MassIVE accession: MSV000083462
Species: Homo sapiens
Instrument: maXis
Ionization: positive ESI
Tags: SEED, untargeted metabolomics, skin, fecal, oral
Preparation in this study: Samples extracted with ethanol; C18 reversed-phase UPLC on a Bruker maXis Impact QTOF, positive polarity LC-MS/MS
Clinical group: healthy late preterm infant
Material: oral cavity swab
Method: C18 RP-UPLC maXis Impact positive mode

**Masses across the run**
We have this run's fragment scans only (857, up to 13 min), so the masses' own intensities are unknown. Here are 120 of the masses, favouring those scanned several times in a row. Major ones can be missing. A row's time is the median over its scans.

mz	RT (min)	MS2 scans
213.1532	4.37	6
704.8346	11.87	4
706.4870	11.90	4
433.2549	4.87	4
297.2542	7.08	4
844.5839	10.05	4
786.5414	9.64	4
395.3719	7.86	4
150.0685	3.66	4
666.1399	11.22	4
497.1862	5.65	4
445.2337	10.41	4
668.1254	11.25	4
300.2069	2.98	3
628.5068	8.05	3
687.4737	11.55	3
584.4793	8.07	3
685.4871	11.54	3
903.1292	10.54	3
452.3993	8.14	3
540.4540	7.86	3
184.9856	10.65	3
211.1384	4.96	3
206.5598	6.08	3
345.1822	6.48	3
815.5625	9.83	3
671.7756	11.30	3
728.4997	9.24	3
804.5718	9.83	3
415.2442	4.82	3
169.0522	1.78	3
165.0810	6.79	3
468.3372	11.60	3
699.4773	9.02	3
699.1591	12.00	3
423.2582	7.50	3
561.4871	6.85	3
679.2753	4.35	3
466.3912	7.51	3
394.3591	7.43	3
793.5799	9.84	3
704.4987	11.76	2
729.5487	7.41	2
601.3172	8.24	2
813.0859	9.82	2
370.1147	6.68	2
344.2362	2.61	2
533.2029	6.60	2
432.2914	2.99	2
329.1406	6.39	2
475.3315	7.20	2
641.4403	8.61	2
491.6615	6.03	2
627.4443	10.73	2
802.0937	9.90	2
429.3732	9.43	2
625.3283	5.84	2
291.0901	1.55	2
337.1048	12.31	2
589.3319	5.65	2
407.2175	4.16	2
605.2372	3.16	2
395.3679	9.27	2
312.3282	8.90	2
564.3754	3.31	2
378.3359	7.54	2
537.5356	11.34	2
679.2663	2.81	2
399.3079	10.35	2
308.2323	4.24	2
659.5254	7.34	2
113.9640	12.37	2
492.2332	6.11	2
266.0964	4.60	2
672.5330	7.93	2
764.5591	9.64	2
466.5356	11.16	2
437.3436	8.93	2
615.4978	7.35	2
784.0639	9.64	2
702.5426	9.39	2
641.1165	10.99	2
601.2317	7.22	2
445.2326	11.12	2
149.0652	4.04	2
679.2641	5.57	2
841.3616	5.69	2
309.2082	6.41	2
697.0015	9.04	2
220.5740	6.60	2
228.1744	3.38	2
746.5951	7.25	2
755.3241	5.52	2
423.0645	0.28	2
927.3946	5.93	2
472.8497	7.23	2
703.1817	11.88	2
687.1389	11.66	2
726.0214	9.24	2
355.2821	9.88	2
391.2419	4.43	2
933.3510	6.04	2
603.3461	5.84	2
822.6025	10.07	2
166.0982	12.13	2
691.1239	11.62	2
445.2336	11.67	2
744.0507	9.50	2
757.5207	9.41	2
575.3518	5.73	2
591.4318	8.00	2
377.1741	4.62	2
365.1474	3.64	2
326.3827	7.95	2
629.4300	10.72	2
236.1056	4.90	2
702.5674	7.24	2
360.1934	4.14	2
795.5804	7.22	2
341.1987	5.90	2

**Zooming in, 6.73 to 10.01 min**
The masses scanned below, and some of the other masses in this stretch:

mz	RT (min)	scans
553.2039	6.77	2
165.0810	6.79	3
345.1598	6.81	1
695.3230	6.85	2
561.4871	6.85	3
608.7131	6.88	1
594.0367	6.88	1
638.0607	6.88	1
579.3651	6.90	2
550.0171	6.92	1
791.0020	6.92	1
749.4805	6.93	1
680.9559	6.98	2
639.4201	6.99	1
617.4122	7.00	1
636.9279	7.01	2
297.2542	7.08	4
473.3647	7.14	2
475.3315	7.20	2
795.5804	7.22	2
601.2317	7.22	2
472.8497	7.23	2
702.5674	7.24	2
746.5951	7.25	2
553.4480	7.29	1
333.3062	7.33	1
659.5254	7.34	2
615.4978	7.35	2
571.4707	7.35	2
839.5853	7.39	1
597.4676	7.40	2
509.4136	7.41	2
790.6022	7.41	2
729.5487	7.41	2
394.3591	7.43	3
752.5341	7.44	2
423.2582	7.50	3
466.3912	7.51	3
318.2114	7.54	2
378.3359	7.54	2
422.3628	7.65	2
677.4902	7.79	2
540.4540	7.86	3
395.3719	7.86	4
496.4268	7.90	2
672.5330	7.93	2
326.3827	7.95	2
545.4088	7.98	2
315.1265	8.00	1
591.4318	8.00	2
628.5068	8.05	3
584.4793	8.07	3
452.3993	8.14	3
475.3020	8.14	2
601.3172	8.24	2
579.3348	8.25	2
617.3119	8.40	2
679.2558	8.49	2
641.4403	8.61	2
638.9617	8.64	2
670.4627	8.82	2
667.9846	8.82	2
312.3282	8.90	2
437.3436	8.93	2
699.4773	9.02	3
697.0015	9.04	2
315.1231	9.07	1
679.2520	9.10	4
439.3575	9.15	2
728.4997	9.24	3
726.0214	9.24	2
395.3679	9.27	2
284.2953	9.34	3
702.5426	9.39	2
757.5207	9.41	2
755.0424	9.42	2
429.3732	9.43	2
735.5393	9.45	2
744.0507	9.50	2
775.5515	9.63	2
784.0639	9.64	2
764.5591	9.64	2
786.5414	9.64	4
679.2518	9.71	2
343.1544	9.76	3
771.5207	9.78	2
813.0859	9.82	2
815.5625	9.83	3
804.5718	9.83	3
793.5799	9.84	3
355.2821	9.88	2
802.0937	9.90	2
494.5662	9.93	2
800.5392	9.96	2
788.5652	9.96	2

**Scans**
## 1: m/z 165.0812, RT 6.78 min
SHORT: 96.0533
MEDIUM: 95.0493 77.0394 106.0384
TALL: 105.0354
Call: Tentative composition C10H11O2+. What was isolated is the M+2 isotope of that ion. Confidence 0.58.

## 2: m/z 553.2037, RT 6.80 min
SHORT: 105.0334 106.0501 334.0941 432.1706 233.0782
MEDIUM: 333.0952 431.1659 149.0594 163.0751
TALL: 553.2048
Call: C28H34NaO10+; most likely C28H34O10 as [M+Na]+. No structure assigned. Confidence 0.73.
Assigned peaks:
  105.0334: C7H5O+
  233.0782: C11H14NaO4+
  553.2048: C28H34NaO10+ precursor
Candidates for C28H34O10 [M+Na]+, with the chance of each:
  bis[2-(2-benzoyloxyethoxy)ethyl] hexanedioate, O=C(CCCCC(=O)OCCOCCOC(=O)c1ccccc1)OCCOCCOC(=O)c1ccccc1 (0.07)
  O=C(CCC(=O)OCCOCCOC(=O)c1ccccc1)OCCCOCCCOC(=O)c1ccccc1 (in silico) (0.04)
  not listed (0.89)

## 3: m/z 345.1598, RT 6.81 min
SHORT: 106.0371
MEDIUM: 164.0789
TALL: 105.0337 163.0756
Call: Tentative composition C20H23O5+. What was isolated is the M+2 isotope of that ion. Confidence 0.51.

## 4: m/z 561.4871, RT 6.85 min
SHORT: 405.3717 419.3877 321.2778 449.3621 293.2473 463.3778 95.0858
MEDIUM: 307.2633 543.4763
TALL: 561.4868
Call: Ion formula C36H65O4+; adduct and structure open. Confidence 1.00. Likely class: Fatty Acyls.
Assigned peaks:
  95.0858: C7H11+
  293.2473: C19H33O2+
  307.2633: C20H35O2+
  321.2778: C21H37O2+
  405.3717: C27H49O2+
  419.3877: C28H51O2+
  449.3621: C28H49O4+
  463.3778: C29H51O4+ (C7H14 lost)
  543.4763: C36H63O3+ (H2O lost)
  561.4868: C36H65O4+ precursor

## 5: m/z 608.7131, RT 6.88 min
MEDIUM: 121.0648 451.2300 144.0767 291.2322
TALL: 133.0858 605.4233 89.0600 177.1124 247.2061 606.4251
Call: Low-mass fragments fit 89.0600 C4H9O2+. Commonly read as 89.0600 (polyethylene glycol unit), though other structures fit. Formula: undetermined. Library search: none.

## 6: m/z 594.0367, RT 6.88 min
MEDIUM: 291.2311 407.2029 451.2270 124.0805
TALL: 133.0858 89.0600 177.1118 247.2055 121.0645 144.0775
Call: Low-mass fragments fit 89.0600 C4H9O2+. Commonly read as 89.0600 (polyethylene glycol unit), though other structures fit. Formula: undetermined. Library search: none.

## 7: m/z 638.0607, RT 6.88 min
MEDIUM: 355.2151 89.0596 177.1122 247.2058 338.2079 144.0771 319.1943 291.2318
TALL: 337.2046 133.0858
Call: Low-mass fragments fit 89.0596 C4H9O2+. Commonly read as 89.0596 (polyethylene glycol unit), though other structures fit. Formula: undetermined. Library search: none.

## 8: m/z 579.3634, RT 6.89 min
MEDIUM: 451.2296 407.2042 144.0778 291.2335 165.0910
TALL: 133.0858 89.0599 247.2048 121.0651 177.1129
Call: Low-mass fragments fit 89.0599 C4H9O2+. Commonly read as 89.0599 (polyethylene glycol unit), though other structures fit. Formula: undetermined. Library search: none.

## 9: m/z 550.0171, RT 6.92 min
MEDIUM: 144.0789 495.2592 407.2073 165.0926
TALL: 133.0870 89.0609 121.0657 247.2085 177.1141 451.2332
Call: Low-mass fragments fit 89.0609 C4H9O2+. Commonly read as 89.0609 (polyethylene glycol unit), though other structures fit. Formula: undetermined. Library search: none.

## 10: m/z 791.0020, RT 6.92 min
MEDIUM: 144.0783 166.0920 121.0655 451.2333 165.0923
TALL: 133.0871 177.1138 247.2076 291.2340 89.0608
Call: Low-mass fragments fit 89.0608 C4H9O2+. Commonly read as 89.0608 (polyethylene glycol unit), though other structures fit. Formula: undetermined. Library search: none.

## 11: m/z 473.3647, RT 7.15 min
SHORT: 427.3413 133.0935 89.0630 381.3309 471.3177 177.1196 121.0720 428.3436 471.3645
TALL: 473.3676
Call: Tentative composition C30H49O4+. A better scan would help confirm this.

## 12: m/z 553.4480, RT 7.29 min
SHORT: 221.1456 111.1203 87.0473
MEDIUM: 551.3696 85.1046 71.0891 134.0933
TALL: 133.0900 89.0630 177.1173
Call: Tentative composition C28H61N2O8+. This ion alone may not settle the call. Much of the strong signal is not assigned to this ion.

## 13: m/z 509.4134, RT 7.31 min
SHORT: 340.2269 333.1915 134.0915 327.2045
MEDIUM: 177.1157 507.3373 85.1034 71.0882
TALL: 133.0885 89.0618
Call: Formula: undetermined. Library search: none.

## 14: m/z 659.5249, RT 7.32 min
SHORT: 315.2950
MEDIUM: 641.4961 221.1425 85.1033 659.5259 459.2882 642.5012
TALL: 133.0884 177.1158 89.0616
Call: Low-mass fragments fit 89.0616 C4H9O2+. Commonly read as 89.0616 (polyethylene glycol unit), though other structures fit. Formula: undetermined. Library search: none.

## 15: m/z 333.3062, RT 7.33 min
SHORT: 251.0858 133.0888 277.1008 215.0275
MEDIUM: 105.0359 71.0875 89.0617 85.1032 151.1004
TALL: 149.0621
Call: Low-mass fragments fit 89.0617 C4H9O2+, 85.1032 C6H13+, 71.0875 C5H11+. Commonly read as 89.0617 (polyethylene glycol unit), though other structures fit. Formula: undetermined. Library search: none.

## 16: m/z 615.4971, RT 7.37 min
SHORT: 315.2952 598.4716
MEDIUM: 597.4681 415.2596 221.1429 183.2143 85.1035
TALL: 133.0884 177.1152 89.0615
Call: Low-mass fragments fit 89.0615 C4H9O2+. Commonly read as 89.0615 (polyethylene glycol unit), though other structures fit. Candidate ion formulas, none certain: C34H67N2O7+, score 0.14. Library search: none.

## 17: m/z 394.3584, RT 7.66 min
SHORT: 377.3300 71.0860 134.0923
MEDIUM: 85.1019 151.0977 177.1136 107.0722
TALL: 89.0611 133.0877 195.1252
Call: C21H48NO5+; most likely C21H44O5 as [M+NH4]+. No structure assigned. Confidence 0.96. Likely class: Organooxygen compounds.
Assigned peaks:
  71.0860: C5H11+
  85.1019: C6H13+
  107.0722: C4H11O3+
  151.0977: C6H15O4+
  377.3300: C21H45O5+ (NH3 lost)
Candidates for C21H44O5 [M+NH4]+, with the chance of each:
  2-[2-[2-(2-tridecoxyethoxy)ethoxy]ethoxy]ethanol, CCCCCCCCCCCCCOCCOCCOCCOCCO (0.13)
  2-[2-[2-(2-tridecan-7-yloxyethoxy)ethoxy]ethoxy]ethanol, CCCCCCC(CCCCCC)OCCOCCOCCOCCO (0.06)
  CCCCCCCCCCCC(C)OCCOCCOCCOCCO (in silico) (0.04)
  not listed (0.77)

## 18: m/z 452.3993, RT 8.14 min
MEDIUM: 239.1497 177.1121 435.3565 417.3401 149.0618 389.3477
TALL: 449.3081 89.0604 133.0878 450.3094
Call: Tentative composition C24H54NO6+. A better scan would help confirm this.

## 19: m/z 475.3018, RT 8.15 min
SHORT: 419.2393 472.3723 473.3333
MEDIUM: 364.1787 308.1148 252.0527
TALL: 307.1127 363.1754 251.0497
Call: C28H44O4P+; most likely C28H43O4P as [M+H]+. No structure assigned. Confidence 0.90. Likely class: Organic phosphoric acids and derivatives.
Assigned peaks:
  307.1127: C16H20O4P+
  363.1754: C20H28O4P+
  419.2393: C24H36O4P+ (C4H8 lost)

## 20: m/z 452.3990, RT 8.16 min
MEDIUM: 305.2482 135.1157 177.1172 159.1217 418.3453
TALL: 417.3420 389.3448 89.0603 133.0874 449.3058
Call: Ion formula C24H54NO6+; adduct and structure open. A better scan would help confirm this. Much of the strong signal is not assigned to this ion.

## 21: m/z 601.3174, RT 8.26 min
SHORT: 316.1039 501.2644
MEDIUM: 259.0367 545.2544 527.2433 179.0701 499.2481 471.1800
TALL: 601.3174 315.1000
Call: C28H51NaO10P+; most likely C28H51O10P as [M+Na]+. No structure assigned. A better scan would help confirm this. Confidence 0.76.
Assigned peaks:
  471.1800: C20H33NaO9P+
  527.2433: C24H41NaO9P+ (C4H10O lost)
  545.2544: C24H43NaO10P+ (C4H8 lost)
  601.3174: C28H51NaO10P+ precursor

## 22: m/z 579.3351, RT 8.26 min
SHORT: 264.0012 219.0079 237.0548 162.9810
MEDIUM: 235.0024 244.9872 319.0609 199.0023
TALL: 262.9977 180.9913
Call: Comes out with scan 21, and together they fit one molecule, C28H51O10P, as [M+Na]+ there and [M+H]+ here. That would make the ion C28H52O10P+.

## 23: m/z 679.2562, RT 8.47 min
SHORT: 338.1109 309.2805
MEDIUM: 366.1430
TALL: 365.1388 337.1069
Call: Candidate ion formulas, none certain: C40H39O10+, score 0.19. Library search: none.

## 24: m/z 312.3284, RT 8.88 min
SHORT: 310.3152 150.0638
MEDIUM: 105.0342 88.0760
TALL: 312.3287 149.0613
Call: Ion formula C20H42NO+; adduct and structure open. A better scan would help confirm this.

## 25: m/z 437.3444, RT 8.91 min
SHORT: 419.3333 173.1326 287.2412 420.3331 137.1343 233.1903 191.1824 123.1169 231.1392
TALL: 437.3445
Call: Ion formula C30H45O2+; adduct and structure open. A better scan would help confirm this. Confidence 0.97.
Assigned peaks:
  123.1169: C9H15+
  137.1343: C10H17+
  173.1326: C13H17+
  231.1392: C15H19O2+
  233.1903: C16H25O+
  419.3333: C30H43O+ (H2O lost)
  437.3445: C30H45O2+ precursor
Candidates for C30H44O2 [M+H]+, with the chance of each:
  CC1CCC2(C)CCC3(C)C(=CC(=O)C4C5(C)C=CC(=O)C(C)(C)C5CCC43C)C2C1C (in silico) (0.09)
  CC1(C)CCC2(C)CCC3(C)C(=CC(=O)C4C5(C)C=CC(=O)C(C)(C)C5CCC43C)C2C1 (in silico) (0.08)
  not listed (0.83)

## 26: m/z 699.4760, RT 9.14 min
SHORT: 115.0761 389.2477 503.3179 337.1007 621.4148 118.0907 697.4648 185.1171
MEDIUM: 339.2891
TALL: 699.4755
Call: A weak lead: PC 30:4, C38H68NO8P, [M+H]+. What was isolated is the M+1 isotope of that ion. Confidence 0.53.

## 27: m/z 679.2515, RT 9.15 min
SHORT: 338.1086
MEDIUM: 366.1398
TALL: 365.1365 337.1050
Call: Candidate ion formulas, none certain: C40H39O10+, score 0.11. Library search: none.

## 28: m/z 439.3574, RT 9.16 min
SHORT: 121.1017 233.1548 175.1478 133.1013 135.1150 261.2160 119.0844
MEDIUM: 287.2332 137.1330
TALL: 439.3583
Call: Tentative composition C30H47O2+. Confidence 0.87.
Assigned peaks:
  119.0844: C9H11+
  121.1017: C9H13+
  133.1013: C10H13+
  137.1330: C10H17+
  175.1478: C13H19+
  233.1548: C15H21O2+
  439.3583: C30H47O2+ precursor
Candidates for C30H46O2 [M+H]+, with the chance of each:
  CC(C)C1=C2CCC3(C)C(CCC4C5C6(CCC5(C(C)C)OC6=O)CCC43C)C2(C)CC1 (0.22)
  CC(C)C1=C2CCC3(C)C(CCC4C5C6(CCC(C)C5(C)OC6=O)CCC43C)C2(C)CC1 (0.09)
  CC1(CO)CCC2(C)CCC3(C)C(=CC(=O)C4C5(C)CC=CC(C)(C)C5CCC43C)C2C1 (0.04)
  CC(C)C1=C2CCC3(C)C(CCC4C5C6OC(=O)C5(CCC6(C)C)CCC43C)C2(C)CC1 (0.04)
  not listed (0.61)

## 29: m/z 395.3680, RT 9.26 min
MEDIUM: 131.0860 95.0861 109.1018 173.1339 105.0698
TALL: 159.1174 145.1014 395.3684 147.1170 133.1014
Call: Tentative composition C29H47+. Confidence 0.88.
Assigned peaks:
  95.0861: C7H11+
  105.0698: C8H9+
  109.1018: C8H13+
  131.0860: C10H11+
  133.1014: C10H13+
  145.1014: C11H13+
  147.1170: C11H15+
  159.1174: C12H15+
  173.1339: C13H17+
  395.3684: C29H47+ precursor
Candidates, with the chance of each:
  Ikshusterol, CCC(CCC(C)C1CCC2C3C(O)C=C4CC(O)CCC4(C)C3CCC12C)C(C)C as [M+H-2H2O]+ (0.19)
  Stigmast-4-ene-3,6-diol, CCC(CCC(C)C1CCC2C3CC(O)C4=CC(O)CCC4(C)C3CCC12C)C(C)C as [M+H-2H2O]+ (0.04)
  CCC(CCC(C)C1CCC2C3C=CC4=CC=CCC4(C)C3CCC12C)C(C)C as [M+H]+ (0.04)
  not listed (0.73)

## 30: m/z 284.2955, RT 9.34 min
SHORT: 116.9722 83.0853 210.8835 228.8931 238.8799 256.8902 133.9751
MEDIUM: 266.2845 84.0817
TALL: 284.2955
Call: C18H38NO+; most likely C18H37NO as [M+H]+. No structure assigned.

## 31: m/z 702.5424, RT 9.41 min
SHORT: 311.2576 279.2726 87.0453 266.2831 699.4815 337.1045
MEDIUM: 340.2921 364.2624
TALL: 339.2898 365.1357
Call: Tentative composition C39H77NO7P+. A better scan would help confirm this. Confidence 0.72.
Assigned peaks:
  87.0453: C4H7O2+
  266.2831: C18H36N+
  311.2576: C19H35O3+
  339.2898: C21H39O3+

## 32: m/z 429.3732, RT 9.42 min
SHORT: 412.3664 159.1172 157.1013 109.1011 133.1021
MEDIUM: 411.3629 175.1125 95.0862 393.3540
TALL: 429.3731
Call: Tentatively CCC(CCC(C)C1CCC2C3C(=O)C=C4CC(O)CCC4(C)C3CCC12C)C(C)C or a related isomer (C29H48O2, [M+H]+). Confidence 0.51. Likely class: Steroids and steroid derivatives.
Assigned peaks:
  95.0862: C7H11+
  109.1011: C8H13+
  133.1021: C10H13+
  157.1013: C12H13+
  159.1172: C12H15+
  175.1125: C12H15O+
  393.3540: C29H45+ (2 H2O lost)
  411.3629: C29H47O+ (H2O lost)
  429.3731: C29H49O2+ precursor
Candidates for C29H48O2 [M+H]+, with the chance of each:
  CCC(CCC(C)C1CCC2C3C(=O)C=C4CC(O)CCC4(C)C3CCC12C)C(C)C (0.24)
  6alpha-hydroxystigmast-4-en-3-one, CCC(CCC(C)C1CCC2C3CC(O)C4=CC(=O)CCC4(C)C3CCC12C)C(C)C (0.10)
  CCC(CCC(C)C1CCC2C3C(C=O)=C4CC(O)CCC4(C)C3CCC12C)C(C)C (0.05)
  not listed (0.61)

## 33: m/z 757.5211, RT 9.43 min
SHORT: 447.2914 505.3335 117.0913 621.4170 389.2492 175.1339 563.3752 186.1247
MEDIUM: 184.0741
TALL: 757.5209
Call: Tentative composition C42H75N2NaO6P+. This ion alone may not settle the call. Confidence 0.83.
Assigned peaks:
  117.0913: C6H13O2+
  175.1339: C9H19O3+
  186.1247: C11H17NNa+
  757.5209: C42H75N2NaO6P+ precursor

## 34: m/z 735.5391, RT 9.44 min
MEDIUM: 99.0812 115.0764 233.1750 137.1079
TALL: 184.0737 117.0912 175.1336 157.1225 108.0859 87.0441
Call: Tentative composition C42H76N2O6P+. A better scan would help confirm this. Confidence 0.81.
Assigned peaks:
  87.0441: C4H7O2+
  99.0812: C6H11O+
  115.0764: C6H11O2+
  117.0912: C6H13O2+
  157.1225: C9H17O2+
  175.1336: C9H19O3+
  184.0737: C5H15NO4P+

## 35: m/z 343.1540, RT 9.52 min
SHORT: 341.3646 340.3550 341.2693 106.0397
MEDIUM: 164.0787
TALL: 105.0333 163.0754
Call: Tentatively Di(propylene glycol) dibenzoate, CC(COCC(C)OC(=O)c1ccccc1)OC(=O)c1ccccc1 (C20H22O5, [M+H]+). Confidence 0.60. Likely class: Benzene and substituted derivatives.
Assigned peaks:
  105.0333: C7H5O+
  163.0754: C10H11O2+
Candidates for C20H22O5 [M+H]+, with the chance of each:
  Di(propylene glycol) dibenzoate, CC(COCC(C)OC(=O)c1ccccc1)OC(=O)c1ccccc1 (0.60)
  2-(2-benzoyloxypropoxy)propyl benzoate, CC(COC(=O)c1ccccc1)OCC(C)OC(=O)c1ccccc1 (0.11)
  3-(3-benzoyloxypropoxy)propyl benzoate, O=C(OCCCOCCCOC(=O)c1ccccc1)c1ccccc1 (0.10)
  2-(1-benzoyloxypropan-2-yloxy)propyl benzoate, CC(COC(=O)c1ccccc1)OC(C)COC(=O)c1ccccc1 (0.09)
  not listed (0.10)

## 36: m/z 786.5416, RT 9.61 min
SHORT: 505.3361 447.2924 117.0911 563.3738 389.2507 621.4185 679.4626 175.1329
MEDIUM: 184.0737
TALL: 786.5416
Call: Tentative composition C44H78NNaO7P+. This ion alone may not settle the call. Confidence 0.79.
Assigned peaks:
  117.0911: C6H13O2+
  175.1329: C9H19O3+
  786.5416: C44H78NNaO7P+ precursor

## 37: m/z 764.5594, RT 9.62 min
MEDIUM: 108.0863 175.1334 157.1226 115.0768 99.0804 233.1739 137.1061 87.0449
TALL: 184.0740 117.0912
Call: [M+H]+ of PC O-36:6, C44H78NO7P (rule-based lipid annotation).
Assigned peaks:
  87.0449: C4H7O2+
  99.0804: C6H11O+
  115.0768: C6H11O2+
  117.0912: C6H13O2+
  157.1226: C9H17O2+
  175.1334: C9H19O3+
  233.1739: C12H25O4+

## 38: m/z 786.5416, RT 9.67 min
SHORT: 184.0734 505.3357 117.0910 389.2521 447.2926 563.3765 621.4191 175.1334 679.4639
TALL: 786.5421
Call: Appears at about the same time as scan 37, and together they fit one molecule, C44H78NO7P, as [M+H]+ there and [M+Na]+ here. So this ion is probably C44H78NNaO7P+.
Assigned peaks:
  117.0910: C6H13O2+
  175.1334: C9H19O3+
  786.5421: C44H78NNaO7P+ precursor

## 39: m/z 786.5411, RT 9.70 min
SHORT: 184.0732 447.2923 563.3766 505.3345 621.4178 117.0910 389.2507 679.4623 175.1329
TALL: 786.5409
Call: Appears at about the same time as scan 37, and the two masses fit one molecule, C44H78NO7P, as [M+H]+ there and [M+Na]+ here. So this ion is probably C44H78NNaO7P+.
Assigned peaks:
  117.0910: C6H13O2+
  175.1329: C9H19O3+
  786.5409: C44H78NNaO7P+ precursor

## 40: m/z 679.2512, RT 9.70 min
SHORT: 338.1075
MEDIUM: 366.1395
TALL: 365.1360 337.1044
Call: Candidate ion formulas, none certain: C40H39O10+, score 0.14. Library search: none.

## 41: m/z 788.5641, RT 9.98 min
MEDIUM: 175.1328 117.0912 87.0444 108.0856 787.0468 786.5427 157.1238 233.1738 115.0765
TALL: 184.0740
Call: Lipid: PC O-38:8 (C46H78NO7P, [M+H]+).
Assigned peaks:
  87.0444: C4H7O2+
  115.0765: C6H11O2+
  117.0912: C6H13O2+
  157.1238: C9H17O2+
  175.1328: C9H19O3+
  233.1738: C12H25O4+

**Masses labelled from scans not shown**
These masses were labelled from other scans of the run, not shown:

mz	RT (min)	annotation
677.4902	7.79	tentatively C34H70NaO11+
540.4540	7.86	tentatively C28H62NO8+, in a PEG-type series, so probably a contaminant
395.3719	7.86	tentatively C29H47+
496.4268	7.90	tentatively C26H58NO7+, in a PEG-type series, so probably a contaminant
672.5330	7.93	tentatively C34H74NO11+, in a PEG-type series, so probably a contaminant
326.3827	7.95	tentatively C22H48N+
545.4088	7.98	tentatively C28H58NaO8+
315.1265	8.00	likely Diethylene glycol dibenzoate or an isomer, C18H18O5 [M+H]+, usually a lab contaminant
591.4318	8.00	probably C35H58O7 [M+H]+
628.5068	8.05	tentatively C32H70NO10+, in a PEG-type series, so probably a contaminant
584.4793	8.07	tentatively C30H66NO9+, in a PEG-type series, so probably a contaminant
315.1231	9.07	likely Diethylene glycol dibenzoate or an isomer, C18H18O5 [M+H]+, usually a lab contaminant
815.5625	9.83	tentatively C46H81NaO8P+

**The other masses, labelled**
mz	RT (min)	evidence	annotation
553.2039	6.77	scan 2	probably C28H34O10 [M+Na]+
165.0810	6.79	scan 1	perhaps an isotope peak of C10H11O2+
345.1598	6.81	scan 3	perhaps an isotope peak of C20H23O5+
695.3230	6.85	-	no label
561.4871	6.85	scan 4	C36H65O4+
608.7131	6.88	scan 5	no label
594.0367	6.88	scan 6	no label
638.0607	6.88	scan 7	no label
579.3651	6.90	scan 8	no label
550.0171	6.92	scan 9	no label
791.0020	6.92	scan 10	no label
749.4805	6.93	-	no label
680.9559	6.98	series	probably a PEG-type polymer or detergent, in a series 44.026 Da apart in neutral mass
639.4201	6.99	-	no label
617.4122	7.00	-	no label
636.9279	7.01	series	probably a PEG-type polymer or detergent, in a series 44.026 Da apart in neutral mass
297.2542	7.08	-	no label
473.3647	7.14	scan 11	tentatively C30H49O4+
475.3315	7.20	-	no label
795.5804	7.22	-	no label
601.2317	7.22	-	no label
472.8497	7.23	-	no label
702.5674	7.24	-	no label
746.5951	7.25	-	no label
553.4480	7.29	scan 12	tentatively C28H61N2O8+ (the spectrum may be mixed)
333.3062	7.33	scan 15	no label
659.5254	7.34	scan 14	no label
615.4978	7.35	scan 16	no label
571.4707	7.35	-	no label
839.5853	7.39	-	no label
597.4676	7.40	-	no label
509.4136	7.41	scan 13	no label
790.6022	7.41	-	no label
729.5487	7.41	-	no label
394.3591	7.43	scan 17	probably C21H44O5 [M+NH4]+
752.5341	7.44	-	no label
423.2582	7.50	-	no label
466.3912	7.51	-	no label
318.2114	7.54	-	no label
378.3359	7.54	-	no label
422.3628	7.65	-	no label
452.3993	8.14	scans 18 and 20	tentatively C24H54NO6+, in a PEG-type series, so probably a contaminant
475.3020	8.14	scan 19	probably C28H43O4P [M+H]+
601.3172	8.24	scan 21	probably C28H51O10P [M+Na]+
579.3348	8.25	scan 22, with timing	probably [M+H]+ of the molecule that gives 601.3172 (C28H51O10P)
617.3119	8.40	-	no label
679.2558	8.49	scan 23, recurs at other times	no label (perhaps background, or a peak's tail)
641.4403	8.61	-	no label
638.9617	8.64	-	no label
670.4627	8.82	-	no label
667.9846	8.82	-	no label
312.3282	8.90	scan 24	probably C20H42NO+
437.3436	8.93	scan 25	probably C30H45O2+
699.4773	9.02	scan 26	perhaps an isotope peak of C38H69NO8P+
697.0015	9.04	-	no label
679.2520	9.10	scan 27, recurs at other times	no label (perhaps background, or a peak's tail)
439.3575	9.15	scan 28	tentatively C30H47O2+
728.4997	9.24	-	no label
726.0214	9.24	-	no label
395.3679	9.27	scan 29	tentatively C29H47+
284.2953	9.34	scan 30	probably C18H37NO [M+H]+
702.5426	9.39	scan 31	tentatively C39H77NO7P+
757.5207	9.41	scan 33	tentatively C42H75N2NaO6P+
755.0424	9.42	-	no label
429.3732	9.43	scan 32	tentatively CCC(CCC(C)C1CCC2C3C(=O)C=C4CC(O)CCC4(C)C3CCC12C)C(C)C or an isomer, C29H48O2 [M+H]+
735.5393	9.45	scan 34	tentatively C42H76N2O6P+
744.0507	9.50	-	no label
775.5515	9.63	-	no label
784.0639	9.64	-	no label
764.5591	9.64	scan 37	PC O-36:6, C44H78NO7P [M+H]+
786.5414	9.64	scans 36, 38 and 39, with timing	probably [M+Na]+ of the molecule that gives 764.5591 (PC O-36:6)
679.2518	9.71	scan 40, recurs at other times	no label (perhaps background, or a peak's tail)
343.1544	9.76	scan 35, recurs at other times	tentatively Di(propylene glycol) dibenzoate, C20H22O5 [M+H]+, usually a lab contaminant (perhaps background, or a peak's tail)
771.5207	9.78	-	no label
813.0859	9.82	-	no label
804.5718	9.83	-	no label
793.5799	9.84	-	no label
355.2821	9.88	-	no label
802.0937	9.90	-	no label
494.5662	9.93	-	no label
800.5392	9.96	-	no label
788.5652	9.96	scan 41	PC O-38:8, C46H78NO7P [M+H]+

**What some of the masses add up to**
- At 8.24 min, 2 masses probably come from one molecule, C28H51O10P: 601.3172 [M+Na]+ and 579.3348 [M+H]+.
- At 9.64 min, 2 masses probably come from one molecule, PC O-36:6 (C44H78NO7P): 764.5591 [M+H]+ and 786.5414 [M+Na]+.